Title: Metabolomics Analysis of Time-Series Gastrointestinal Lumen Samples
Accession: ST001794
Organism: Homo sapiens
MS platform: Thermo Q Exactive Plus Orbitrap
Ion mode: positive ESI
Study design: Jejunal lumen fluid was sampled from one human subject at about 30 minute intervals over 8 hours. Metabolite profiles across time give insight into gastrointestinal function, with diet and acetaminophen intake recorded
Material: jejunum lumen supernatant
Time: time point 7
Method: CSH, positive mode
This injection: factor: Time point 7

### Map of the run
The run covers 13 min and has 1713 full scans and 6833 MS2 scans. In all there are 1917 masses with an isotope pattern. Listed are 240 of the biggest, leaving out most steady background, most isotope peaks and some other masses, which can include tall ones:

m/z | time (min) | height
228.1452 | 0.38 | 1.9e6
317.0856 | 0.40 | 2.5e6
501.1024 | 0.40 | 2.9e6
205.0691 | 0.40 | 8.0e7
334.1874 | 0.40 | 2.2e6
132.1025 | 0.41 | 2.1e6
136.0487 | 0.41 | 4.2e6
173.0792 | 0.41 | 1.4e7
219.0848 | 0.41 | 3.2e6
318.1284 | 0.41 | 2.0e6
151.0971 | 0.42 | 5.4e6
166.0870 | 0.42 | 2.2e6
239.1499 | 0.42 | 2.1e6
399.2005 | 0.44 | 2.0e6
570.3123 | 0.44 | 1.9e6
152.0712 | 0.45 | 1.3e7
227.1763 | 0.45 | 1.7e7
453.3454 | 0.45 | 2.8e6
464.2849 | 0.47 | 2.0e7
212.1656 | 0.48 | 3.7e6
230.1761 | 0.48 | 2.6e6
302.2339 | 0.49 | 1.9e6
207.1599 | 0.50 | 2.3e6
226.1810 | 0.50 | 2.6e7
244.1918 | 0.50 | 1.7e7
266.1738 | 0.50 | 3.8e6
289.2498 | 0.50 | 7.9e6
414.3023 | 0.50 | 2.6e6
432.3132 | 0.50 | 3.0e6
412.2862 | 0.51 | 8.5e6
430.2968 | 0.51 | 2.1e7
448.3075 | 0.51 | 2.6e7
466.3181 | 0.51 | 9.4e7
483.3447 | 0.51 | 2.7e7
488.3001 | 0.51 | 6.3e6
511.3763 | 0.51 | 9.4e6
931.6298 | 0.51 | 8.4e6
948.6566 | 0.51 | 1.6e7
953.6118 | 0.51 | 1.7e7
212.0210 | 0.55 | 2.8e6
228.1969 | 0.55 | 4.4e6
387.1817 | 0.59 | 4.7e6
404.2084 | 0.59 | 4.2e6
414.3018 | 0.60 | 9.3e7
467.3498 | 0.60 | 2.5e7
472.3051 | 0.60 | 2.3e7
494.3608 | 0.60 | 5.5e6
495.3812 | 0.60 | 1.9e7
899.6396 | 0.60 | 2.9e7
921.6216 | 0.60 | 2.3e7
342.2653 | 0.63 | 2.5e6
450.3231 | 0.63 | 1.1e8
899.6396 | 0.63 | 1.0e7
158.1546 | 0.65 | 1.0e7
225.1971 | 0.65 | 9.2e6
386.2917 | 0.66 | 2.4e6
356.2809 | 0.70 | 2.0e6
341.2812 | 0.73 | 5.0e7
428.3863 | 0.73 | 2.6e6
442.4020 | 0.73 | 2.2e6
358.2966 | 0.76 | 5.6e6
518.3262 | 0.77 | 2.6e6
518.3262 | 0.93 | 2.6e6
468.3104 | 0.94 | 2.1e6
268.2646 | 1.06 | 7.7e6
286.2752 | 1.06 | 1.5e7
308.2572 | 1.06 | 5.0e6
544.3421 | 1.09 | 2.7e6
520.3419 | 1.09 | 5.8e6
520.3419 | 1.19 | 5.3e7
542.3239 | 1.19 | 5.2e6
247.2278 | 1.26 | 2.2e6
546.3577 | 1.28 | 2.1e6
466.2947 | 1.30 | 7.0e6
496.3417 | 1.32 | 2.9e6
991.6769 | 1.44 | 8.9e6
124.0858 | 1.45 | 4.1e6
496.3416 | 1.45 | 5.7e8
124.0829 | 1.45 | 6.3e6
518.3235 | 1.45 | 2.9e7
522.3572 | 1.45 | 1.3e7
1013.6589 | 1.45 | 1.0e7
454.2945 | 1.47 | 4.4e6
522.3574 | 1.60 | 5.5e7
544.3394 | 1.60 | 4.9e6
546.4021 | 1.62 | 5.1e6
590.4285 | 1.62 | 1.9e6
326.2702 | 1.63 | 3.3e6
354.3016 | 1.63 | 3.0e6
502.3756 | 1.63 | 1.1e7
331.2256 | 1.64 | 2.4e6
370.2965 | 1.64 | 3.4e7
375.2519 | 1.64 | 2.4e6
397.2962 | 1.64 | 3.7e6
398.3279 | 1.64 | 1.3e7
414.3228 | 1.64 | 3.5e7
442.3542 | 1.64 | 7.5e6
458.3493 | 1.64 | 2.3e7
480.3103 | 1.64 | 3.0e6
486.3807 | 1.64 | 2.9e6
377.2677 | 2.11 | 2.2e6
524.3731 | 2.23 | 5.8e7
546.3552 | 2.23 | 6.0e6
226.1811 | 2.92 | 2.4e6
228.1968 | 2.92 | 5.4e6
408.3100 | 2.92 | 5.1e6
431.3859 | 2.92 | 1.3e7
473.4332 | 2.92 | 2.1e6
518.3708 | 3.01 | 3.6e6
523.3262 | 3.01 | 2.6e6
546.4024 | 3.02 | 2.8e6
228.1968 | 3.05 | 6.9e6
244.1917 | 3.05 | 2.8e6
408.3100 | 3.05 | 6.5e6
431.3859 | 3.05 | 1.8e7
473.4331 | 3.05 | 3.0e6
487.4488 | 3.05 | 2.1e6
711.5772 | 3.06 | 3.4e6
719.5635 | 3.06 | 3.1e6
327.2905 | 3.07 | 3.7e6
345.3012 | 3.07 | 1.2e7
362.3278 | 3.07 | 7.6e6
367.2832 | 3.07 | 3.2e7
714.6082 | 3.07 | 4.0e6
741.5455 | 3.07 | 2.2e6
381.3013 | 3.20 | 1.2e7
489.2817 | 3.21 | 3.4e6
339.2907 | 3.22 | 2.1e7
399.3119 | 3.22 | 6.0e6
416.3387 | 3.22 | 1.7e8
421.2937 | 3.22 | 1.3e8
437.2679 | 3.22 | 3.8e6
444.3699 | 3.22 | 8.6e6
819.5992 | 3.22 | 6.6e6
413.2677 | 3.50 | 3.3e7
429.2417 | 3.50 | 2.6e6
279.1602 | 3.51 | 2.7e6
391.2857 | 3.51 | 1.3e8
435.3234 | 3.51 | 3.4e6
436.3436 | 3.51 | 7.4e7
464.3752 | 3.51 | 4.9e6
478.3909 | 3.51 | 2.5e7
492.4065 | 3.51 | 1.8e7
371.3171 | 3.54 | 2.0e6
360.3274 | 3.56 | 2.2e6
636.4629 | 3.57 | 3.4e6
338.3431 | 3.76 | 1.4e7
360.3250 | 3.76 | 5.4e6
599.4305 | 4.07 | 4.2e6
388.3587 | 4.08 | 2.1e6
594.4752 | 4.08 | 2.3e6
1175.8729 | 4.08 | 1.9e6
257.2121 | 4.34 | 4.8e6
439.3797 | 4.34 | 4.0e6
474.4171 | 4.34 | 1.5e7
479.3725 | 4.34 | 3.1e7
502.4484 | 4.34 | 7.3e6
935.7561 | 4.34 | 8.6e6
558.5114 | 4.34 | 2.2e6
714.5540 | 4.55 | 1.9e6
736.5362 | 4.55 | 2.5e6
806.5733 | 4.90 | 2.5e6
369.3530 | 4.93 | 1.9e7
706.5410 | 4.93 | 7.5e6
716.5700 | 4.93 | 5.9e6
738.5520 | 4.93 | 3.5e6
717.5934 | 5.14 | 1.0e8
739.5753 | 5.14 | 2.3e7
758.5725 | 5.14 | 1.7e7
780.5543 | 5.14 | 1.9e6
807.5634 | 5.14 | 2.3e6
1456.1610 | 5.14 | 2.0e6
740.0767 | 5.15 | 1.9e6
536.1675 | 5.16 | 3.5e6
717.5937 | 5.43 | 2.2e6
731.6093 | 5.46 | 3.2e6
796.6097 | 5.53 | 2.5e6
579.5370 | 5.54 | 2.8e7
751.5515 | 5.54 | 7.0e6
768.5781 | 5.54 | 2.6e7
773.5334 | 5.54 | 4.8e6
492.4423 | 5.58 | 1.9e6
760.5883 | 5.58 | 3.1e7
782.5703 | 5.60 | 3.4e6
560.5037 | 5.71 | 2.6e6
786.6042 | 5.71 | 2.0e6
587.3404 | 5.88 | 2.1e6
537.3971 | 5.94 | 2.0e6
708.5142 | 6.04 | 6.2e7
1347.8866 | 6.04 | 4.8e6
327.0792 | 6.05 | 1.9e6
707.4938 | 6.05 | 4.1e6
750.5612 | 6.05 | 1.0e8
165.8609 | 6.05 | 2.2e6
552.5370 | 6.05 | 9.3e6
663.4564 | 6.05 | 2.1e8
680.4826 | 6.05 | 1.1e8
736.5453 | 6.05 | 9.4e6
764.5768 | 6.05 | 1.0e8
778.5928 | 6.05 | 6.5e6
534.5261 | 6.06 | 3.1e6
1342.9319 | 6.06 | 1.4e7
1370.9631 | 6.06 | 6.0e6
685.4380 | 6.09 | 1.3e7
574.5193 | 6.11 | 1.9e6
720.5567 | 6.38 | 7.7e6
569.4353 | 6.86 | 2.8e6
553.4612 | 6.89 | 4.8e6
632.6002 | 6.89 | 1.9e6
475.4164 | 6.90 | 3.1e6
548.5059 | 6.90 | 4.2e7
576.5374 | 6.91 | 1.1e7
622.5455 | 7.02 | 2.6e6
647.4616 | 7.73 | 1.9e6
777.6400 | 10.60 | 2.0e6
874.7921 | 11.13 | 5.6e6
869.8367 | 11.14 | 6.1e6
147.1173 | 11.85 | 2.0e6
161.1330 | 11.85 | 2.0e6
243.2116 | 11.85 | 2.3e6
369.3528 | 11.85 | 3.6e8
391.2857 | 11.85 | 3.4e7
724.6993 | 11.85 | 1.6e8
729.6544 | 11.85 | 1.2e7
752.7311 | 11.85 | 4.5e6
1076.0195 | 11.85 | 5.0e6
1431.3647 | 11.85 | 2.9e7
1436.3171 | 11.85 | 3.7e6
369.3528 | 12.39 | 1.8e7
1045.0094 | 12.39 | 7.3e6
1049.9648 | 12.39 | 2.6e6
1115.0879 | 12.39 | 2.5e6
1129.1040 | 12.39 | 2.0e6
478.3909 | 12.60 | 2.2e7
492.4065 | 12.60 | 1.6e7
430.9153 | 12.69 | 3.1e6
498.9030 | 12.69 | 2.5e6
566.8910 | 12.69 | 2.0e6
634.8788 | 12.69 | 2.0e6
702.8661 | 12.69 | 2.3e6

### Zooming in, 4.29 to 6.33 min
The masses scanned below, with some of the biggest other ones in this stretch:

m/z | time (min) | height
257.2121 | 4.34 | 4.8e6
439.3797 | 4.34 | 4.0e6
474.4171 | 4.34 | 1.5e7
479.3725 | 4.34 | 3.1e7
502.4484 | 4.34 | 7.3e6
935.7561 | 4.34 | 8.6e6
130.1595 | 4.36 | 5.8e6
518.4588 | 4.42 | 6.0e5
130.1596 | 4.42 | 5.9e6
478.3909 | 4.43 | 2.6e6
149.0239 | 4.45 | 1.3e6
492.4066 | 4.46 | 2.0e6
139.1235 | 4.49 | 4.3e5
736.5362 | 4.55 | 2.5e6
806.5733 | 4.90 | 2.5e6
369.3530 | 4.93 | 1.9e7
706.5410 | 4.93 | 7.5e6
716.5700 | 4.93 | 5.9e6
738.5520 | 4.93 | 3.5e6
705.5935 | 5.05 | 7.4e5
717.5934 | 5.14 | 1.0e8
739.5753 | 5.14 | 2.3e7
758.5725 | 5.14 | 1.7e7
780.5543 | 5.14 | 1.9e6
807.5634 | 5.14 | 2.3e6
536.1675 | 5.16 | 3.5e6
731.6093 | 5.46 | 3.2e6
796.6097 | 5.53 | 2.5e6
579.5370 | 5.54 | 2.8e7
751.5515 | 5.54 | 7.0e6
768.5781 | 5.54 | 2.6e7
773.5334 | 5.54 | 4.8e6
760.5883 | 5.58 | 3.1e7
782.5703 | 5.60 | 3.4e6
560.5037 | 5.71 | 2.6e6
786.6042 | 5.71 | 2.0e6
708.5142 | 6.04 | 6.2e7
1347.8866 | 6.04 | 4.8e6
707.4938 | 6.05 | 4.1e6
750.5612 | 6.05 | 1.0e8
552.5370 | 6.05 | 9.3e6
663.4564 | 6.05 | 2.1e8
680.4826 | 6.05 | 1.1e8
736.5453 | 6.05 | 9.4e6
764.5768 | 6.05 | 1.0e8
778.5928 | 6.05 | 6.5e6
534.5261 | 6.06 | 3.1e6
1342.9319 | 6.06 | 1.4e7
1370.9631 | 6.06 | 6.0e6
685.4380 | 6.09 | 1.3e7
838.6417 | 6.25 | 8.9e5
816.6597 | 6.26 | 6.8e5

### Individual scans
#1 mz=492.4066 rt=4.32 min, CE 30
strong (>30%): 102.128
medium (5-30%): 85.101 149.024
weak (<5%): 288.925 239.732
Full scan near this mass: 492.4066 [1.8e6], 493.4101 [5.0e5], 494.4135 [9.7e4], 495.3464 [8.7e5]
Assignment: Best ion formula, uncertain: C30H54NO4+.
Assigned peaks:
- 149.024: C8H5O3+
- 85.101: C6H13+

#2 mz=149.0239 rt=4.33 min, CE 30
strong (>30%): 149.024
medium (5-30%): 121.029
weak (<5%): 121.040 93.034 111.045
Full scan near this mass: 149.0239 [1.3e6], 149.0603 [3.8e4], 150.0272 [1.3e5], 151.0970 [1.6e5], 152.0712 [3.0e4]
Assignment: Composition C8H5O3+; not identified further. May be an in-source fragment.
Assigned peaks:
- 149.024: precursor
- 121.029: C7H5O2+ (loss of CO)
- 93.034: C6H5O+ (loss of C2O2)

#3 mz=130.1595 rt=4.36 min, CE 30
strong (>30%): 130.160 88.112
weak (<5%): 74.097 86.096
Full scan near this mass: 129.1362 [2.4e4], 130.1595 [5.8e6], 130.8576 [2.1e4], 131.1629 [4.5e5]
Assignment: Composition C8H20N+; not identified further.
Assigned peaks:
- 130.160: precursor
- 88.112: C5H14N+ (loss of C3H6)
- 74.097: C4H12N+ (loss of C4H8)

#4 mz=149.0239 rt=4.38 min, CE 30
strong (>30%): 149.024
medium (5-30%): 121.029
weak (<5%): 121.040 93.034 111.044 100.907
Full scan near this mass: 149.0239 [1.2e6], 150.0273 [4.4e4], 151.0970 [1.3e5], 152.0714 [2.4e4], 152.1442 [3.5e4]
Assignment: Composition C8H5O3+; not identified further. May be an in-source fragment.
Assigned peaks:
- 149.024: precursor
- 121.029: C7H5O2+ (loss of CO)
- 93.034: C6H5O+ (loss of C2O2)

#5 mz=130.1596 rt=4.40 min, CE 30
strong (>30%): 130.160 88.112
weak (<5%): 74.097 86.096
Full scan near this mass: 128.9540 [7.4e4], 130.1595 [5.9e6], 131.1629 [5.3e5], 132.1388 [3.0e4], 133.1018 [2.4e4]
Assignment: Composition C8H20N+; not identified further. Class: Organonitrogen compounds.
Assigned peaks:
- 130.160: precursor
- 88.112: C5H14N+ (loss of C3H6)
- 74.097: C4H12N+ (loss of C4H8)

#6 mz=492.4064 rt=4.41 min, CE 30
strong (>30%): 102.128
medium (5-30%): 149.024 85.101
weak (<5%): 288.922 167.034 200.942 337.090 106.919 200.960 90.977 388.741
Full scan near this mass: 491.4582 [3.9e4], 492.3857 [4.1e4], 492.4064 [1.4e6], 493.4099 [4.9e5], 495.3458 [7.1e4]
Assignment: Best ion formula, uncertain: C30H54NO4+.
Assigned peaks:
- 149.024: C8H5O3+
- 85.101: C6H13+

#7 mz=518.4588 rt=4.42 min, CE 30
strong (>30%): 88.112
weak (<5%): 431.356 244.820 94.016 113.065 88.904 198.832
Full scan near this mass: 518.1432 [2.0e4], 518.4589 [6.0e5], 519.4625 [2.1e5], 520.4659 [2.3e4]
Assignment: Tentative formulas, best first: C33H60NO3+, score 0.64. The first would be C33H59NO3 as [M+H]+. Low-mass fragments fit 88.112 C5H14N+.

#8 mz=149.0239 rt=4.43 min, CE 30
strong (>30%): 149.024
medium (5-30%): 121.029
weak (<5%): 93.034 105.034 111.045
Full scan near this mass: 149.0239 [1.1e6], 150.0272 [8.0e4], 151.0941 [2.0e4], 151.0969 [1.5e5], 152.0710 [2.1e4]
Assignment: Composition C8H5O3+; not identified further. May be an in-source fragment.
Assigned peaks:
- 149.024: precursor
- 121.029: C7H5O2+ (loss of CO)
- 105.034: C7H5O+ (loss of CO2)
- 93.034: C6H5O+ (loss of C2O2)

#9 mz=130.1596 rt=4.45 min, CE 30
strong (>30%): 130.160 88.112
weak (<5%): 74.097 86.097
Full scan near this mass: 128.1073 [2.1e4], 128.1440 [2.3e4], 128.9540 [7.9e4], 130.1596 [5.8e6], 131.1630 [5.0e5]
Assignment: Composition C8H20N+; not identified further.
Assigned peaks:
- 130.160: precursor
- 88.112: C5H14N+ (loss of C3H6)
- 74.097: C4H12N+ (loss of C4H8)

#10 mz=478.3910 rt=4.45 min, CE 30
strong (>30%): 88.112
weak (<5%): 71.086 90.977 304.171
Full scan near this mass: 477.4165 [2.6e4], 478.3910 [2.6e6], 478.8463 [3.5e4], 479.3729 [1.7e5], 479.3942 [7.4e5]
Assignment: Composition C29H52NO4+; not identified further.
Assigned peaks:
- 88.112: C5H14N+

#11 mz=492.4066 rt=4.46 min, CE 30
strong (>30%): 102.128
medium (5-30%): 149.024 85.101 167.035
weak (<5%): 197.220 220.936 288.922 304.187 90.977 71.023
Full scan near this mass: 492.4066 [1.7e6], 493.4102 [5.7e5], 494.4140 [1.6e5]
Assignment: Best ion formula, uncertain: C30H54NO4+.
Assigned peaks:
- 167.035: C8H7O4+
- 149.024: C8H5O3+
- 85.101: C6H13+

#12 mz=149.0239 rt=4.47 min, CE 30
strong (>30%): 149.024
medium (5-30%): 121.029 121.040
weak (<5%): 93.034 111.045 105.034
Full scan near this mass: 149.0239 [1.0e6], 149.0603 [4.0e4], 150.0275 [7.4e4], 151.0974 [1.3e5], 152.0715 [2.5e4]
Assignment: Composition C8H5O3+; not identified further. May be an in-source fragment.
Assigned peaks:
- 149.024: precursor
- 121.029: C7H5O2+ (loss of CO)
- 105.034: C7H5O+ (loss of CO2)
- 93.034: C6H5O+ (loss of C2O2)

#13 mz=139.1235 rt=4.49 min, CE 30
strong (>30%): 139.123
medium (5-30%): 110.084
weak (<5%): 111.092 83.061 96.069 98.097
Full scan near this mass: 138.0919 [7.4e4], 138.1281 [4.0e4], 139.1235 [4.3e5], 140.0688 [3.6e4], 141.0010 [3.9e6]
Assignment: Composition C8H15N2+; not identified further.
Assigned peaks:
- 139.123: precursor
- 111.092: C6H11N2+ (loss of C2H4)
- 98.097: C6H12N+ (loss of C2H3N)
- 83.061: C4H7N2+ (loss of C4H8)

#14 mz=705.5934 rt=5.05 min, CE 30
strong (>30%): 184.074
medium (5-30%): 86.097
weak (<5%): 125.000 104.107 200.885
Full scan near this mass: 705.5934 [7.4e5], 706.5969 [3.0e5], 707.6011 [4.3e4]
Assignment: Level 3: SM 34:0;O2 | C39H81N2O6P | [M+H]+. Only the total of carbons and double bonds is known.
Assigned peaks:
- 184.074: C5H15NO4P+
- 125.000: C2H6O4P+
- 86.097: C5H12N+

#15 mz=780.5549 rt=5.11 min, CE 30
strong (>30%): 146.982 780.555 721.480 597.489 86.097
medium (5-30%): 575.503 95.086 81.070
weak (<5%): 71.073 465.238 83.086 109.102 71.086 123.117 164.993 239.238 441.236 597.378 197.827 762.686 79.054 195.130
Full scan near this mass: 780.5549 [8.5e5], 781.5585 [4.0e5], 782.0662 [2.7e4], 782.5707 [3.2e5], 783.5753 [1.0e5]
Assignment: Likely formula C42H80NO8P ([M+Na]+, ion C42H80NNaO8P+).
Assigned peaks:
- 780.555: precursor
- 721.480: C39H71NaO8P+ (loss of C3H9N)
- 575.503: C35H68NaO4+
- 465.238: C23H39NaO6P+
- 146.982: C2H5NaO4P+
- 95.086: C7H11+
- 86.097: C5H12N+
- 81.070: C6H9+

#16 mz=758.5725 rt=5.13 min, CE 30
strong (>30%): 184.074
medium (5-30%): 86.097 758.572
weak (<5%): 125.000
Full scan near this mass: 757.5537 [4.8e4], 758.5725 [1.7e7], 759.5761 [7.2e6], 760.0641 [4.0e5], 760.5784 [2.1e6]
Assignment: Appears at about the same time as scan 15, and the two masses fit one molecule, C42H80NO8P, as [M+Na]+ there and [M+H]+ here. Lipid PC 34:2 (C42H80NO8P, [M+H]+); chains and positions are not fixed.
Assigned peaks:
- 758.572: precursor
- 184.074: C5H15NO4P+
- 125.000: C2H6O4P+
- 86.097: C5H12N+

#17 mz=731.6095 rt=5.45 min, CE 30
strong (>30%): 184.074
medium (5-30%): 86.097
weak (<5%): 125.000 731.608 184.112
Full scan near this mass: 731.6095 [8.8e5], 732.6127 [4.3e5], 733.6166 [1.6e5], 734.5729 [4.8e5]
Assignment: Composition C41H84N2O6P+; not identified further.
Assigned peaks:
- 731.608: precursor
- 184.074: C5H15NO4P+
- 125.000: C2H6O4P+
- 86.097: C5H12N+

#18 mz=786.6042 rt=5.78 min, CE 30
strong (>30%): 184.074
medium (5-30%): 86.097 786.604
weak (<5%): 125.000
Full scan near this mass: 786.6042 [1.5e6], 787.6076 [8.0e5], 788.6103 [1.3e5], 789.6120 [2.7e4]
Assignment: Composition C44H85NO8P+; not identified further.
Assigned peaks:
- 786.604: precursor
- 184.074: C5H15NO4P+
- 125.000: C2H6O4P+
- 86.097: C5H12N+

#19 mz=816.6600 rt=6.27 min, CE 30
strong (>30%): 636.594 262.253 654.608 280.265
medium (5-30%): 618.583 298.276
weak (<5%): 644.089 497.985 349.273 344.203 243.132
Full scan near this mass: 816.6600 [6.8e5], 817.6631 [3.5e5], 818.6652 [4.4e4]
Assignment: A weak lead: HexCer 40:1;O4, C46H89NO10, [M+H]+.
Assigned peaks:
- 636.594: C40H78NO4+
- 618.583: C40H76NO3+
- 298.276: C18H36NO2+
- 280.265: C18H34NO+
- 262.253: C18H32N+

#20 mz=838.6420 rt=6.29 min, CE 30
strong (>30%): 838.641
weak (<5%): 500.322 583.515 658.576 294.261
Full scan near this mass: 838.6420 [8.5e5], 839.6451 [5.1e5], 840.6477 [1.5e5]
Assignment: Elutes with scan 19, and the two masses fit one molecule, C46H89NO10, as [M+H]+ there and [M+Na]+ here. A weak lead: HexCer 40:1;O4, C46H89NO10, [M+Na]+. This ion alone may not settle the call.
Assigned peaks:
- 838.641: precursor
- 658.576: C40H77NNaO4+
- 500.322: C24H47NNaO8+

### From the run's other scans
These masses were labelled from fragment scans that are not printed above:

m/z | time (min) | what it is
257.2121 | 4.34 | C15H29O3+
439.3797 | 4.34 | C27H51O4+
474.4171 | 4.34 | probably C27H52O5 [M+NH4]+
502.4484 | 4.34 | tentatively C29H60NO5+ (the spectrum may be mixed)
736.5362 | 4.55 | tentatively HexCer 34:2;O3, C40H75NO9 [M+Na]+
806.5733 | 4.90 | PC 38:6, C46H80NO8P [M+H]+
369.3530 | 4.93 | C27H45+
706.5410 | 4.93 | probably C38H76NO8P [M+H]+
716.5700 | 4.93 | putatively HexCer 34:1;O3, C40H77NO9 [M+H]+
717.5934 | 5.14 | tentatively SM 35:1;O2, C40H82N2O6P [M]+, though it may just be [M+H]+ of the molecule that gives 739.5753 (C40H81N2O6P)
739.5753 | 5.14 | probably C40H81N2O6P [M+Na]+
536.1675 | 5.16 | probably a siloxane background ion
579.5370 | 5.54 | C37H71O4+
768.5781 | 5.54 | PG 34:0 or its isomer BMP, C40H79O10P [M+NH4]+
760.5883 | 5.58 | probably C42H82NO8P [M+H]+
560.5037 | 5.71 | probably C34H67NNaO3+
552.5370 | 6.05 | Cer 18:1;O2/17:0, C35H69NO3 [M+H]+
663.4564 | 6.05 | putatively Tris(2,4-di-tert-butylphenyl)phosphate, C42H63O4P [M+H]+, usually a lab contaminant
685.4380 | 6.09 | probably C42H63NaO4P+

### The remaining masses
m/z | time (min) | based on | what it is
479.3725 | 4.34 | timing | probably [M+Na]+ of the molecule that gives 474.4171 (C27H52O5)
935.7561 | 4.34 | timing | probably [2M+Na]+ of the molecule that gives 474.4171 (C27H52O5)
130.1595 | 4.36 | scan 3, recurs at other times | C8H20N+ (perhaps background, or a peak's tail)
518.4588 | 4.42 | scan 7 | no label
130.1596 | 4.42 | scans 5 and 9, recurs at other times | C8H20N+ (perhaps background, or a peak's tail)
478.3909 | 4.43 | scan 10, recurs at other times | C29H52NO4+ (perhaps background, or a peak's tail)
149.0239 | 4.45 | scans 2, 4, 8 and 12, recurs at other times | C8H5O3+ (perhaps background, or a peak's tail)
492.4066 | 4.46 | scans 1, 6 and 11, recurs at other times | tentatively C30H54NO4+ (perhaps background, or a peak's tail)
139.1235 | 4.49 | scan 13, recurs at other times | C8H15N2+ (perhaps background, or a peak's tail)
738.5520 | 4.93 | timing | probably [M+Na]+ of the molecule that gives 716.5700 (putatively HexCer 34:1;O3)
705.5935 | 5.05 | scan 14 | SM 34:0;O2, C39H81N2O6P [M+H]+
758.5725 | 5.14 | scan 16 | PC 34:2, C42H80NO8P [M+H]+
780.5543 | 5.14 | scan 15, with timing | probably [M+Na]+ of the molecule that gives 758.5725 (PC 34:2)
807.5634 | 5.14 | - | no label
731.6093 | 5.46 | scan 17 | C41H84N2O6P+
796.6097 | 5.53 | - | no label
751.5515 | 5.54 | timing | probably [M+H]+ of the molecule that gives 768.5781 (PG 34:0 or its isomer BMP)
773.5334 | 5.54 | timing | probably [M+Na]+ of the molecule that gives 768.5781 (PG 34:0 or its isomer BMP)
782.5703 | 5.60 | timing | probably [M+Na]+ of the molecule that gives 760.5883 (C42H82NO8P)
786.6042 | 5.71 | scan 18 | C44H85NO8P+
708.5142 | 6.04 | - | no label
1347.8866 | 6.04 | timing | probably [2M+Na]+ of the molecule that gives 663.4564 (putatively Tris(2,4-di-tert-butylphenyl)phosphate), usually a lab contaminant
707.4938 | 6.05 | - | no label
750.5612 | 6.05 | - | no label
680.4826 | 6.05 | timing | probably [M+NH4]+ of the molecule that gives 663.4564 (putatively Tris(2,4-di-tert-butylphenyl)phosphate), usually a lab contaminant
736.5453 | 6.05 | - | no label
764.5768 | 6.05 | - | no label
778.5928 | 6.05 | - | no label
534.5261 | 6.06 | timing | probably [M+H-H2O]+ of the molecule that gives 552.5370 (Cer 18:1;O2/17:0)
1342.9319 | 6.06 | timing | probably [2M+NH4]+ of the molecule that gives 663.4564 (putatively Tris(2,4-di-tert-butylphenyl)phosphate), usually a lab contaminant
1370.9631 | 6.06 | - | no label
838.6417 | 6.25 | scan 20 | tentatively HexCer 40:1;O4, C46H89NO10 [M+Na]+
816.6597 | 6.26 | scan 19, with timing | probably [M+H]+ of the molecule that gives 838.6417 (tentatively HexCer 40:1;O4)

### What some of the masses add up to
- At 4.34 min, 3 masses probably come from one molecule, C27H52O5: 474.4171 [M+NH4]+, 479.3725 [M+Na]+ and 935.7561 [2M+Na]+.
- At 4.93 min, 2 masses probably come from one molecule, putatively HexCer 34:1;O3 (C40H77NO9): 716.5700 [M+H]+ and 738.5520 [M+Na]+.
- At 5.14 min, 2 masses probably come from one molecule, PC 34:2 (C42H80NO8P): 758.5725 [M+H]+ and 780.5543 [M+Na]+.
- At 5.54 min, 3 masses probably come from one molecule, PG 34:0 or its isomer BMP (C40H79O10P): 768.5781 [M+NH4]+, 751.5515 [M+H]+ and 773.5334 [M+Na]+.
- At 5.58 min, 2 masses probably come from one molecule, C42H82NO8P: 760.5883 [M+H]+ and 782.5703 [M+Na]+.
- At 6.05 min, 4 masses probably come from one molecule, putatively Tris(2,4-di-tert-butylphenyl)phosphate (C42H63O4P), usually a lab contaminant: 663.4564 [M+H]+, 680.4826 [M+NH4]+, 1347.8866 [2M+Na]+ and 1342.9319 [2M+NH4]+.
- At 6.05 min, 2 masses probably come from one molecule, Cer 18:1;O2/17:0 (C35H69NO3): 552.5370 [M+H]+ and 534.5261 [M+H-H2O]+.
- At 6.25 min, 2 masses probably come from one molecule, tentatively HexCer 40:1;O4 (C46H89NO10): 838.6417 [M+Na]+ and 816.6597 [M+H]+.